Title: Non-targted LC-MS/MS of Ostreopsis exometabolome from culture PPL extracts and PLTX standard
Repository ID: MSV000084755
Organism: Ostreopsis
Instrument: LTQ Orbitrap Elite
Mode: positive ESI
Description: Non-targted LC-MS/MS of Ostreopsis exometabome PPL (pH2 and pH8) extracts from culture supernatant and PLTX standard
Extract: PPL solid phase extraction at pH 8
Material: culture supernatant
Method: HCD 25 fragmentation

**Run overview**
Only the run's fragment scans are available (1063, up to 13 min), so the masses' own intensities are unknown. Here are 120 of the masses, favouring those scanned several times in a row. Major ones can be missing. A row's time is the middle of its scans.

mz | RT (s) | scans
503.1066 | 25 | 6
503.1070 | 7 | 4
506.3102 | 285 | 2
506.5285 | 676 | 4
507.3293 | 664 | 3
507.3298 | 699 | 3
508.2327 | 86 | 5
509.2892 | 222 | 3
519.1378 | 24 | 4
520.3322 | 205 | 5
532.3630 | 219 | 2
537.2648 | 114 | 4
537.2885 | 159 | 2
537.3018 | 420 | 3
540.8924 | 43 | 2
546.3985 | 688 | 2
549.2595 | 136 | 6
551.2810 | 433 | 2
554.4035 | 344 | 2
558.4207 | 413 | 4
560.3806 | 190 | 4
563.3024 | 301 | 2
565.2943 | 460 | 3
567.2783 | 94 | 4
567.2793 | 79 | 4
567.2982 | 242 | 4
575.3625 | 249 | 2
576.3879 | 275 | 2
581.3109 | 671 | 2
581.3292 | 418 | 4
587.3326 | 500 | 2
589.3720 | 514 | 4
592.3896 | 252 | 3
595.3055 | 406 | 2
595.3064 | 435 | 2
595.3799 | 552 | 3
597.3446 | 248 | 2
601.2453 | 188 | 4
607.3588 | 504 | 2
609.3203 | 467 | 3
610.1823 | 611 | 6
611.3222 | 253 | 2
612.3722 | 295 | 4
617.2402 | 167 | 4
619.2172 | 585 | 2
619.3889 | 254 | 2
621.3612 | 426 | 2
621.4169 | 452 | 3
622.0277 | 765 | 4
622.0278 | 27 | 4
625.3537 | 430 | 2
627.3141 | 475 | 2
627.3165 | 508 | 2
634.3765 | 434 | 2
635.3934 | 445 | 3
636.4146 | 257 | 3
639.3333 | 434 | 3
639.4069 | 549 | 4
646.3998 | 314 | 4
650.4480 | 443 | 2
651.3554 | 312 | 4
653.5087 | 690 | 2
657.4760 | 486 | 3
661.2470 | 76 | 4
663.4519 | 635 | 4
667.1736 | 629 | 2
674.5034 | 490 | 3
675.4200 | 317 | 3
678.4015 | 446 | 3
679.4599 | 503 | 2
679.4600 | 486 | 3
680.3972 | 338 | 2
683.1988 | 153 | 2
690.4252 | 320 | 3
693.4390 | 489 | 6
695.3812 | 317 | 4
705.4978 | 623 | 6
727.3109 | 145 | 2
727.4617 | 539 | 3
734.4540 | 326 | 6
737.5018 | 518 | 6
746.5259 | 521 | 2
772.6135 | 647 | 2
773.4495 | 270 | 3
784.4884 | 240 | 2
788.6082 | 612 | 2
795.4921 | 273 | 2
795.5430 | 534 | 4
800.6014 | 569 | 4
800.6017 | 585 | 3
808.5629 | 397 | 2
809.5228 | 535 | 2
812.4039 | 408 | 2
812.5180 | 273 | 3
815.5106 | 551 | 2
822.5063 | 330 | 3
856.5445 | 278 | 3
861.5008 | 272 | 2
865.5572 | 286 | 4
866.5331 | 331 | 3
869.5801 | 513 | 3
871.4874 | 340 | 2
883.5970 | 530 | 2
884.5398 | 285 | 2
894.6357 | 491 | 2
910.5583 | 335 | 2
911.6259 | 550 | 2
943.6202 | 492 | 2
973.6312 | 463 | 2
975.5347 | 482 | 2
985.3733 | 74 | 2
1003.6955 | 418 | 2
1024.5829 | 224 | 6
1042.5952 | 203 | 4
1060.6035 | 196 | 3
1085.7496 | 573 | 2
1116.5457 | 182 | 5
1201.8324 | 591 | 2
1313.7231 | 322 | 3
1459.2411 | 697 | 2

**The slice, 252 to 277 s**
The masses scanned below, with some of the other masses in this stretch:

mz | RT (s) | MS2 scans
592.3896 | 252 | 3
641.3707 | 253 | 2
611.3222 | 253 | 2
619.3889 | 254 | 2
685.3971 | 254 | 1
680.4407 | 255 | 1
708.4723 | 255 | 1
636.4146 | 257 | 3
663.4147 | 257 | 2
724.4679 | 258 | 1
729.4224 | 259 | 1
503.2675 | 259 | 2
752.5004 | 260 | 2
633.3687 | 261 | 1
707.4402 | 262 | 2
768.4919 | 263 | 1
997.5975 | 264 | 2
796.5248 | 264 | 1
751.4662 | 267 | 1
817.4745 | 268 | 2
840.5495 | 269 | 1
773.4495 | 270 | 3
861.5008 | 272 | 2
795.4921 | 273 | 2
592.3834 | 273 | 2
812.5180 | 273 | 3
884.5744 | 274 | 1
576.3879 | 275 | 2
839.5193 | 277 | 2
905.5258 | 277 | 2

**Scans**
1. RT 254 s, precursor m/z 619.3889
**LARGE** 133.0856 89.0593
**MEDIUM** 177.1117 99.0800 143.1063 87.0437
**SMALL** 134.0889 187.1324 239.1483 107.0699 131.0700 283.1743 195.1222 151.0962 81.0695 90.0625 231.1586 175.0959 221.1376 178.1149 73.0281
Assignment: Best ion formula, uncertain: C28H59O14+. (p = 0.65).
Peak formulas, by exact mass: 283.1743 C12H27O7+; 239.1483 C10H23O6+; 195.1222 C8H19O5+; 187.1324 C10H19O3+; 177.1117 C8H17O4+; 151.0962 C6H15O4+; 143.1063 C8H15O2+; 131.0700 C6H11O3+; 107.0699 C4H11O3+; 99.0800 C6H11O+; 89.0593 C4H9O2+; 87.0437 C4H7O2+; 81.0695 C6H9+

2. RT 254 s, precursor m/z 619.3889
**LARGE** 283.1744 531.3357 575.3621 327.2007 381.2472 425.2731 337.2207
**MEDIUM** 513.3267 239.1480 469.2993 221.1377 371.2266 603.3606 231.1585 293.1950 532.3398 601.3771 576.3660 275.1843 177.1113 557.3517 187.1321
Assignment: Best ion formula, uncertain: C28H59O14+. Another ion of the same compound would help confirm this. (p = 0.86).
Peak formulas, by exact mass: 603.3606 C27H55O14+ (loss of CH4); 601.3771 C28H57O13+ (loss of H2O); 575.3621 C26H55O13+ (loss of C2H4O); 557.3517 C26H53O12+ (loss of C2H6O2); 531.3357 C24H51O12+ (loss of C4H8O2); 513.3267 C24H49O11+; 469.2993 C22H45O10+; 425.2731 C20H41O9+; 381.2472 C18H37O8+; 371.2266 C16H35O9+; 337.2207 C16H33O7+; 327.2007 C14H31O8+; 293.1950 C14H29O6+; 283.1744 C12H27O7+; 275.1843 C14H27O5+; 239.1480 C10H23O6+; 231.1585 C12H23O4+; 221.1377 C10H21O5+; 187.1321 C10H19O3+; 177.1113 C8H17O4+

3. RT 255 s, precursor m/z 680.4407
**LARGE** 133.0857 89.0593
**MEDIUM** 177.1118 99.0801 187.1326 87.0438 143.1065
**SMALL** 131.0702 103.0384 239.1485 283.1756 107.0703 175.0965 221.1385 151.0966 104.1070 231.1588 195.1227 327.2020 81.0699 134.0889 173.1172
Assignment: Tentatively OCCOCCOCCOCCOCCOCCOCCCCOCCOCCOCCOCCOCCOCCOCCO or a related isomer (C30H62O15, [M+NH4]+). (p = 0.51). Likely class: Organooxygen compounds.
Peak formulas, by exact mass: 327.2020 C14H31O8+; 283.1756 C12H27O7+; 239.1485 C10H23O6+; 231.1588 C12H23O4+; 221.1385 C10H21O5+; 195.1227 C8H19O5+; 187.1326 C10H19O3+; 177.1118 C8H17O4+; 175.0965 C8H15O4+; 151.0966 C6H15O4+; 143.1065 C8H15O2+; 131.0702 C6H11O3+; 107.0703 C4H11O3+; 103.0384 C4H7O3+; 99.0801 C6H11O+; 89.0593 C4H9O2+; 87.0438 C4H7O2+

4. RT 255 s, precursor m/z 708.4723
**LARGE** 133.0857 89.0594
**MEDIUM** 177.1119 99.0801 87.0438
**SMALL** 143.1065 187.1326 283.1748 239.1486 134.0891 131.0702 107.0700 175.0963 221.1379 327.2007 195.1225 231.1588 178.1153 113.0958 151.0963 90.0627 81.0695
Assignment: Likely formula C32H66O15 ([M+NH4]+, ion C32H70NO15+). (p = 0.86). Likely class: Organooxygen compounds.
Candidates for C32H66O15 [M+NH4]+, with the chance of each: CCCCOCCOCCOCCOCCOCCOCCOCCOCCOCCOCCOCCOCCOCCOCCO 0.33; other 0.67
Peak formulas, by exact mass: 327.2007 C14H31O8+; 283.1748 C12H27O7+; 239.1486 C10H23O6+; 231.1588 C12H23O4+; 221.1379 C10H21O5+; 195.1225 C8H19O5+; 187.1326 C10H19O3+; 177.1119 C8H17O4+; 175.0963 C8H15O4+; 143.1065 C8H15O2+; 131.0702 C6H11O3+; 107.0700 C4H11O3+; 99.0801 C6H11O+; 89.0594 C4H9O2+; 87.0438 C4H7O2+

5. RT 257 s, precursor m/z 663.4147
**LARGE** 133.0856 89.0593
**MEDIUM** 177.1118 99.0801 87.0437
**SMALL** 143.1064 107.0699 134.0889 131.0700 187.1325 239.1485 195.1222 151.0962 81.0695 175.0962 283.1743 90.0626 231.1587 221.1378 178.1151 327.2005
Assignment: Best ion formula, uncertain: C30H63O15+. (p = 0.85). Likely class: Organooxygen compounds.
Peak formulas, by exact mass: 239.1485 C10H23O6+; 195.1222 C8H19O5+; 187.1325 C10H19O3+; 177.1118 C8H17O4+; 151.0962 C6H15O4+; 143.1064 C8H15O2+; 131.0700 C6H11O3+; 107.0699 C4H11O3+; 99.0801 C6H11O+; 89.0593 C4H9O2+; 87.0437 C4H7O2+; 81.0695 C6H9+

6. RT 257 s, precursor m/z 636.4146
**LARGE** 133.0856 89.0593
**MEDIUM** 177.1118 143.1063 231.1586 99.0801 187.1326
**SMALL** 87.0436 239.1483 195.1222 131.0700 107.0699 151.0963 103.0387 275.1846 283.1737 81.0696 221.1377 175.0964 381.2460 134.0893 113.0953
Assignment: Likely formula C28H58O14 ([M+NH4]+, ion C28H62NO14+). (p = 0.98).
Peak formulas, by exact mass: 239.1483 C10H23O6+; 231.1586 C12H23O4+; 195.1222 C8H19O5+; 187.1326 C10H19O3+; 177.1118 C8H17O4+; 151.0963 C6H15O4+; 143.1063 C8H15O2+; 131.0700 C6H11O3+; 107.0699 C4H11O3+; 99.0801 C6H11O+; 89.0593 C4H9O2+; 87.0436 C4H7O2+

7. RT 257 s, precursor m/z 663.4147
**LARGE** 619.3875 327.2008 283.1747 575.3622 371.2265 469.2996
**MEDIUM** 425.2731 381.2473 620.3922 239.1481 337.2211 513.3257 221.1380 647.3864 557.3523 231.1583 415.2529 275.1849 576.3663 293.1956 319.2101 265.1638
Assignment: Best ion formula, uncertain: C30H63O15+. (p = 0.83). Likely class: Organooxygen compounds. A better scan would help confirm this.
Peak formulas, by exact mass: 647.3864 C29H59O15+ (loss of CH4); 619.3875 C28H59O14+ (loss of C2H4O); 575.3622 C26H55O13+ (loss of C4H8O2); 557.3523 C26H53O12+; 513.3257 C24H49O11+; 469.2996 C22H45O10+; 425.2731 C20H41O9+; 415.2529 C18H39O10+; 381.2473 C18H37O8+; 371.2265 C16H35O9+; 337.2211 C16H33O7+; 327.2008 C14H31O8+; 319.2101 C16H31O6+; 293.1956 C14H29O6+; 283.1747 C12H27O7+; 275.1849 C14H27O5+; 265.1638 C12H25O6+; 239.1481 C10H23O6+; 231.1583 C12H23O4+; 221.1380 C10H21O5+

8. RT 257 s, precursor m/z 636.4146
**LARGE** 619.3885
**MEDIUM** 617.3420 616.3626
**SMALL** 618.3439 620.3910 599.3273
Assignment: Likely formula C28H58O14 ([M+NH4]+, ion C28H62NO14+). A better scan would help confirm this. (p = 0.92).
Peak formulas, by exact mass: 619.3885 C28H59O14+ (loss of NH3)

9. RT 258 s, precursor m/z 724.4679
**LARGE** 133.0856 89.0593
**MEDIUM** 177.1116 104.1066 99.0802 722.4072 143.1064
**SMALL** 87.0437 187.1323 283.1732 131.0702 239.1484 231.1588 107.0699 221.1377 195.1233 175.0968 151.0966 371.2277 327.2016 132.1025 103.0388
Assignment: Likely formula C32H66O16 ([M+NH4]+, ion C32H70NO16+). (p = 0.77). Likely class: Organooxygen compounds.
Peak formulas, by exact mass: 371.2277 C16H35O9+; 327.2016 C14H31O8+; 283.1732 C12H27O7+; 239.1484 C10H23O6+; 231.1588 C12H23O4+; 221.1377 C10H21O5+; 195.1233 C8H19O5+; 187.1323 C10H19O3+; 177.1116 C8H17O4+; 175.0968 C8H15O4+; 151.0966 C6H15O4+; 143.1064 C8H15O2+; 131.0702 C6H11O3+; 107.0699 C4H11O3+; 99.0802 C6H11O+; 89.0593 C4H9O2+; 87.0437 C4H7O2+

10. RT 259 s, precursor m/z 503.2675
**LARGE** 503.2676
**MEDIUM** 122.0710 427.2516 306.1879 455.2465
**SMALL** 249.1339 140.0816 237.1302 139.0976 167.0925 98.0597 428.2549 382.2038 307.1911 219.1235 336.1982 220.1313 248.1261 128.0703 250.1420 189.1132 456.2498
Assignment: Small ions: 167.0925 C7H11N4O+, 140.0816 C6H10N3O+, 139.0976 C6H11N4+, 128.0703 C6H10NO2+, 122.0710 C6H8N3+. Tentative formulas, best first: C26H39N4O4S+, score 0.12.

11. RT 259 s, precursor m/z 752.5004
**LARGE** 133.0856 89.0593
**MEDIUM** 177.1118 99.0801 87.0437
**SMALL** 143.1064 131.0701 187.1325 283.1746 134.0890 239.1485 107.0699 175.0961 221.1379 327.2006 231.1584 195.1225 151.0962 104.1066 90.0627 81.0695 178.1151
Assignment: Likely formula C34H70O16 ([M+NH4]+, ion C34H74NO16+). (p = 0.78). Likely class: Organooxygen compounds.
Peak formulas, by exact mass: 327.2006 C14H31O8+; 283.1746 C12H27O7+; 239.1485 C10H23O6+; 221.1379 C10H21O5+; 187.1325 C10H19O3+; 177.1118 C8H17O4+; 175.0961 C8H15O4+; 143.1064 C8H15O2+; 131.0701 C6H11O3+; 107.0699 C4H11O3+; 99.0801 C6H11O+; 89.0593 C4H9O2+; 87.0437 C4H7O2+

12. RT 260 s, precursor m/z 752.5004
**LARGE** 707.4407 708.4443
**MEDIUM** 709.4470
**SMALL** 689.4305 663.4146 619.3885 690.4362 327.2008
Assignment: Likely formula C34H70O16 ([M+NH4]+, ion C34H74NO16+). (p = 0.77). Likely class: Organooxygen compounds. A better scan would help confirm this.
Peak formulas, by exact mass: 707.4407 C32H67O16+ (loss of C2H7N); 689.4305 C32H65O15+

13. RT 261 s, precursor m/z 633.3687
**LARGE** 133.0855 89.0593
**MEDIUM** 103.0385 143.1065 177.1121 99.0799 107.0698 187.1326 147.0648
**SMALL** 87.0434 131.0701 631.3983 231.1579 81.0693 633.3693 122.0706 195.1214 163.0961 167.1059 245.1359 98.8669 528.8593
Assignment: Likely formula C28H56O15 ([M+H]+, ion C28H57O15+). (p = 0.74).
Peak formulas, by exact mass: 633.3693 C28H57O15+ (precursor); 231.1579 C12H23O4+; 195.1214 C8H19O5+; 187.1326 C10H19O3+; 177.1121 C8H17O4+; 163.0961 C7H15O4+; 147.0648 C6H11O4+; 143.1065 C8H15O2+; 131.0701 C6H11O3+; 107.0698 C4H11O3+; 103.0385 C4H7O3+; 99.0799 C6H11O+; 89.0593 C4H9O2+; 87.0434 C4H7O2+; 81.0693 C6H9+

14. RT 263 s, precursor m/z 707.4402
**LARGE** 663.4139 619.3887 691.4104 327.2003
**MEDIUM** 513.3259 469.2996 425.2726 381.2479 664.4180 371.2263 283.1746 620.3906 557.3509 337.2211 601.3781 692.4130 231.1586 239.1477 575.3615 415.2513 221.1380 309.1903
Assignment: Best ion formula, uncertain: C32H67O16+. Another ion of the same compound would help confirm this. (p = 0.71).
Peak formulas, by exact mass: 691.4104 C31H63O16+ (loss of CH4); 663.4139 C30H63O15+ (loss of C2H4O); 619.3887 C28H59O14+ (loss of C4H8O2); 601.3781 C28H57O13+; 575.3615 C26H55O13+; 557.3509 C26H53O12+; 513.3259 C24H49O11+; 469.2996 C22H45O10+; 425.2726 C20H41O9+; 415.2513 C18H39O10+; 381.2479 C18H37O8+; 371.2263 C16H35O9+; 337.2211 C16H33O7+; 327.2003 C14H31O8+; 309.1903 C14H29O7+; 283.1746 C12H27O7+; 239.1477 C10H23O6+; 231.1586 C12H23O4+; 221.1380 C10H21O5+

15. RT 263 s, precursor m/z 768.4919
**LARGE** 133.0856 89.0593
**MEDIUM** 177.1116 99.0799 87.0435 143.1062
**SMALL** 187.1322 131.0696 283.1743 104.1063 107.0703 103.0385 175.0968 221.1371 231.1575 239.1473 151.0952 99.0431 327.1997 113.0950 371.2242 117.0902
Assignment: Likely formula C34H70O17 ([M+NH4]+, ion C34H74NO17+). (p = 0.91). Likely class: Organooxygen compounds.
Candidates for C34H70O17 [M+NH4]+, with the chance of each: CCC(CO)(COCCOCCOCCOCCOCCOCCOCCO)COCCOCCOCCOCCOCCOCCOCCO (in silico) 0.07; CCC(COCCOCCOCCOCCO)(COCCOCCOCCOCCOCCO)COCCOCCOCCOCCOCCO (in silico) 0.04; other 0.89
Peak formulas, by exact mass: 283.1743 C12H27O7+; 239.1473 C10H23O6+; 231.1575 C12H23O4+; 221.1371 C10H21O5+; 187.1322 C10H19O3+; 177.1116 C8H17O4+; 175.0968 C8H15O4+; 143.1062 C8H15O2+; 131.0696 C6H11O3+; 107.0703 C4H11O3+; 103.0385 C4H7O3+; 99.0799 C6H11O+; 89.0593 C4H9O2+; 87.0435 C4H7O2+

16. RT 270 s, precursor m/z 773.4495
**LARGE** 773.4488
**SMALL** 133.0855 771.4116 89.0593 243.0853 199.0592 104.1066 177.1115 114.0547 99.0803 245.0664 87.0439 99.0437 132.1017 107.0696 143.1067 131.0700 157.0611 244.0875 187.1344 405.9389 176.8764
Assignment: Likely formula C34H70O17 ([M+Na]+, ion C34H70NaO17+). Another ion of the same compound would help confirm this. (p = 0.74).
Peak formulas, by exact mass: 773.4488 C34H70NaO17+ (precursor); 245.0664 C10H13O7+; 243.0853 C11H15O6+; 199.0592 C9H11O5+; 177.1115 C8H17O4+; 143.1067 C8H15O2+; 131.0700 C6H11O3+; 107.0696 C4H11O3+; 99.0803 C6H11O+; 99.0437 C5H7O2+; 89.0593 C4H9O2+; 87.0439 C4H7O2+

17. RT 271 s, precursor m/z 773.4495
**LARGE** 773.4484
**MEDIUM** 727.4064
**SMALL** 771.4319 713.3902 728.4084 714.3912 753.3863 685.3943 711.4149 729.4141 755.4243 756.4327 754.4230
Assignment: Likely formula C34H70O17 ([M+Na]+, ion C34H70NaO17+). Another ion of the same compound would help confirm this. (p = 0.70).
Peak formulas, by exact mass: 773.4484 C34H70NaO17+ (precursor); 727.4064 C32H64NaO16+ (loss of C2H6O); 713.3902 C31H62NaO16+ (loss of C3H8O); 685.3943 C30H62NaO15+ (loss of C4H8O2)

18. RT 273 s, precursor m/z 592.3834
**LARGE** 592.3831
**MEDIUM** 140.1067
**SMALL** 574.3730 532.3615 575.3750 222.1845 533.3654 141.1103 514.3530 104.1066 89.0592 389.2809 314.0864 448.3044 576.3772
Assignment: Composition C33H54NO8+; not identified further. (p = 0.91).
Peak formulas, by exact mass: 592.3831 C33H54NO8+ (precursor); 574.3730 C33H52NO7+ (loss of H2O); 532.3615 C31H50NO6+ (loss of C2H4O2); 514.3530 C31H48NO5+ (loss of C2H6O3); 222.1845 C14H24NO+; 140.1067 C8H14NO+; 104.1066 C5H14NO+

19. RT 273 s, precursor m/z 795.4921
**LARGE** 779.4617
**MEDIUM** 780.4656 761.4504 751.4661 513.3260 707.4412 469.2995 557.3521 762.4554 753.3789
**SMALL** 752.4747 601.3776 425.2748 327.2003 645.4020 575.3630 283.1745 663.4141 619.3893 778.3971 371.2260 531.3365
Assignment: Best ion formula, uncertain: C36H75O18+. Another ion of the same compound would help confirm this. (p = 0.65).
Peak formulas, by exact mass: 779.4617 C35H71O18+ (loss of CH4); 761.4504 C35H69O17+; 751.4661 C34H71O17+ (loss of C2H4O); 707.4412 C32H67O16+ (loss of C4H8O2); 663.4141 C30H63O15+; 645.4020 C30H61O14+; 619.3893 C28H59O14+; 601.3776 C28H57O13+; 575.3630 C26H55O13+; 557.3521 C26H53O12+; 531.3365 C24H51O12+; 513.3260 C24H49O11+; 469.2995 C22H45O10+; 425.2748 C20H41O9+; 371.2260 C16H35O9+; 327.2003 C14H31O8+; 283.1745 C12H27O7+

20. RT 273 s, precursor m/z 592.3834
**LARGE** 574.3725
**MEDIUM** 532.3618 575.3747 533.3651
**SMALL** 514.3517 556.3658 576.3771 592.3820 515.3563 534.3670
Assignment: Best ion formula, uncertain: C33H54NO8+. A better scan would help confirm this. (p = 0.89).
Peak formulas, by exact mass: 592.3820 C33H54NO8+ (precursor); 574.3725 C33H52NO7+ (loss of H2O); 532.3618 C31H50NO6+ (loss of C2H4O2); 514.3517 C31H48NO5+ (loss of C2H6O3)

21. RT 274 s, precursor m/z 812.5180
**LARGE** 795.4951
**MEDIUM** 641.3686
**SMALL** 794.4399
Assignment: Likely formula C36H74O18 ([M+NH4]+, ion C36H78NO18+). (p = 0.85). Likely class: Organooxygen compounds. A better scan would help confirm this.
Candidates for C36H74O18 [M+NH4]+, with the chance of each: CCC(COCCOCCOCCOCCOCCO)(COCCOCCOCCOCCOCCO)COCCOCCOCCOCCOCCO 0.29; CCC(COCCOCCOCCOCCO)(COCCOCCOCCOCCO)COCCOCCOCCOCCOCCOCCOCCO (in silico) 0.04; CCC(CO)(COCCOCCOCCOCCOCCOCCOCCO)COCCOCCOCCOCCOCCOCCOCCOCCO (in silico) 0.03; other 0.64
Peak formulas, by exact mass: 795.4951 C36H75O18+ (loss of NH3)

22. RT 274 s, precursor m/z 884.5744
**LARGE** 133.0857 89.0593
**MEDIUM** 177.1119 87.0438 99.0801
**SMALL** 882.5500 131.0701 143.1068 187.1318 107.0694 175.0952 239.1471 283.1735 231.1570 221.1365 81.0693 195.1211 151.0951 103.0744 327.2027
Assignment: Small ions: 143.1068 C8H15O2+, 131.0701 C6H11O3+, 107.0694 C4H11O3+, 89.0593 C4H9O2+, 87.0438 C4H7O2+. Often a marker: 89.0593 (polyethylene glycol unit); isomers are possible.

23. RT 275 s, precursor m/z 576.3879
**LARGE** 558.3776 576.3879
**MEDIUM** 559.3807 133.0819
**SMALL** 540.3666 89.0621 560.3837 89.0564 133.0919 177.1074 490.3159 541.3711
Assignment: Likely formula C33H53NO7 ([M+H]+, ion C33H54NO7+). A better scan would help confirm this. (p = 0.74).
Peak formulas, by exact mass: 576.3879 C33H54NO7+ (precursor); 558.3776 C33H52NO6+ (loss of H2O); 540.3666 C33H50NO5+ (loss of 2 H2O)

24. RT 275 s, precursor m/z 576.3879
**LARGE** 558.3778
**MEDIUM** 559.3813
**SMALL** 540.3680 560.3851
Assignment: Best ion formula, uncertain: C33H54NO7+. (p = 0.88).
Peak formulas, by exact mass: 558.3778 C33H52NO6+ (loss of H2O); 540.3680 C33H50NO5+ (loss of 2 H2O)

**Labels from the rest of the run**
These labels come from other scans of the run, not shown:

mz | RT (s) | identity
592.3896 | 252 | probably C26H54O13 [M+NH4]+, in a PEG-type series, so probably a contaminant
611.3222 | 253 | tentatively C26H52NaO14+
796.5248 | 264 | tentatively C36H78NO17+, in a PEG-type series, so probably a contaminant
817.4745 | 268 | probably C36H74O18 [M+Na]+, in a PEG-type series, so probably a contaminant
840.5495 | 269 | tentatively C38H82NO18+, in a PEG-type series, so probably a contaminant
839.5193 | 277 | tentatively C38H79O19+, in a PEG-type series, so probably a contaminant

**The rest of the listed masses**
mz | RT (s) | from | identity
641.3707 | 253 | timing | probably [M+Na]+ of the molecule that gives 636.4146 (C28H58O14), in a PEG-type series, so probably a contaminant
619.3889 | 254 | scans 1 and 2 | tentatively C28H59O14+, in a PEG-type series, so probably a contaminant
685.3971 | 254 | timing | probably [M+Na]+ of the molecule that gives 680.4407 (C30H62O15), usually a lab contaminant
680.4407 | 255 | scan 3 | tentatively OCCOCCOCCOCCOCCOCCOCCCCOCCOCCOCCOCCOCCOCCOCCO or an isomer, C30H62O15 [M+NH4]+, usually a lab contaminant
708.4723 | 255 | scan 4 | probably C32H66O15 [M+NH4]+, in a PEG-type series, so probably a contaminant
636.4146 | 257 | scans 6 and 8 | probably C28H58O14 [M+NH4]+, in a PEG-type series, so probably a contaminant
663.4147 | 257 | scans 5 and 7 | tentatively C30H63O15+, in a PEG-type series, so probably a contaminant
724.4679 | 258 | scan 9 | probably C32H66O16 [M+NH4]+, in a PEG-type series, so probably a contaminant
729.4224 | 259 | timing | probably [M+Na]+ of the molecule that gives 724.4679 (C32H66O16), in a PEG-type series, so probably a contaminant
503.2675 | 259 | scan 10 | no label
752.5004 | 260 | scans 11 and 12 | probably C34H70O16 [M+NH4]+, in a PEG-type series, so probably a contaminant
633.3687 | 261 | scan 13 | probably C28H56O15 [M+H]+
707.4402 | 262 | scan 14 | tentatively C32H67O16+, in a PEG-type series, so probably a contaminant
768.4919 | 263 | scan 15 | probably C34H70O17 [M+NH4]+, in a PEG-type series, so probably a contaminant
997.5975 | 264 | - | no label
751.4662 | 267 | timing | probably [M+H]+ of the molecule that gives 768.4919 (C34H70O17), in a PEG-type series, so probably a contaminant
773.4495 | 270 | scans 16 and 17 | probably C34H70O17 [M+Na]+, in a PEG-type series, so probably a contaminant
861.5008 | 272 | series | likely a PEG-type polymer or detergent, one of a series with steps of C2H4O
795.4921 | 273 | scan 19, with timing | probably [M+H]+ of the molecule that gives 817.4745 (C36H74O18), in a PEG-type series, so probably a contaminant
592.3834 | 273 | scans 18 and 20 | C33H54NO8+
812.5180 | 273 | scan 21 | probably C36H74O18 [M+NH4]+, in a PEG-type series, so probably a contaminant
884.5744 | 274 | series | likely a PEG-type polymer or detergent, one of a series with steps of C2H4O
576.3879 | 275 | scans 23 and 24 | probably C33H53NO7 [M+H]+
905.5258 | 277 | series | likely a PEG-type polymer or detergent, one of a series with steps of C2H4O

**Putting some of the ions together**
- At 255 s, 2 masses probably come from one molecule, tentatively OCCOCCOCCOCCOCCOCCOCCCCOCCOCCOCCOCCOCCOCCOCCO or an isomer (C30H62O15), usually a lab contaminant: 680.4407 [M+NH4]+ and 685.3971 [M+Na]+.
- At 257 s, 2 masses probably come from one molecule, C28H58O14, in a PEG-type series, so probably a contaminant: 636.4146 [M+NH4]+ and 641.3707 [M+Na]+.
- At 258 s, 2 masses probably come from one molecule, C32H66O16, in a PEG-type series, so probably a contaminant: 724.4679 [M+NH4]+ and 729.4224 [M+Na]+.
- At 263 s, 2 masses probably come from one molecule, C34H70O17, in a PEG-type series, so probably a contaminant: 768.4919 [M+NH4]+ and 751.4662 [M+H]+.
- At 268 s, 2 masses probably come from one molecule, C36H74O18, in a PEG-type series, so probably a contaminant: 817.4745 [M+Na]+ and 795.4921 [M+H]+.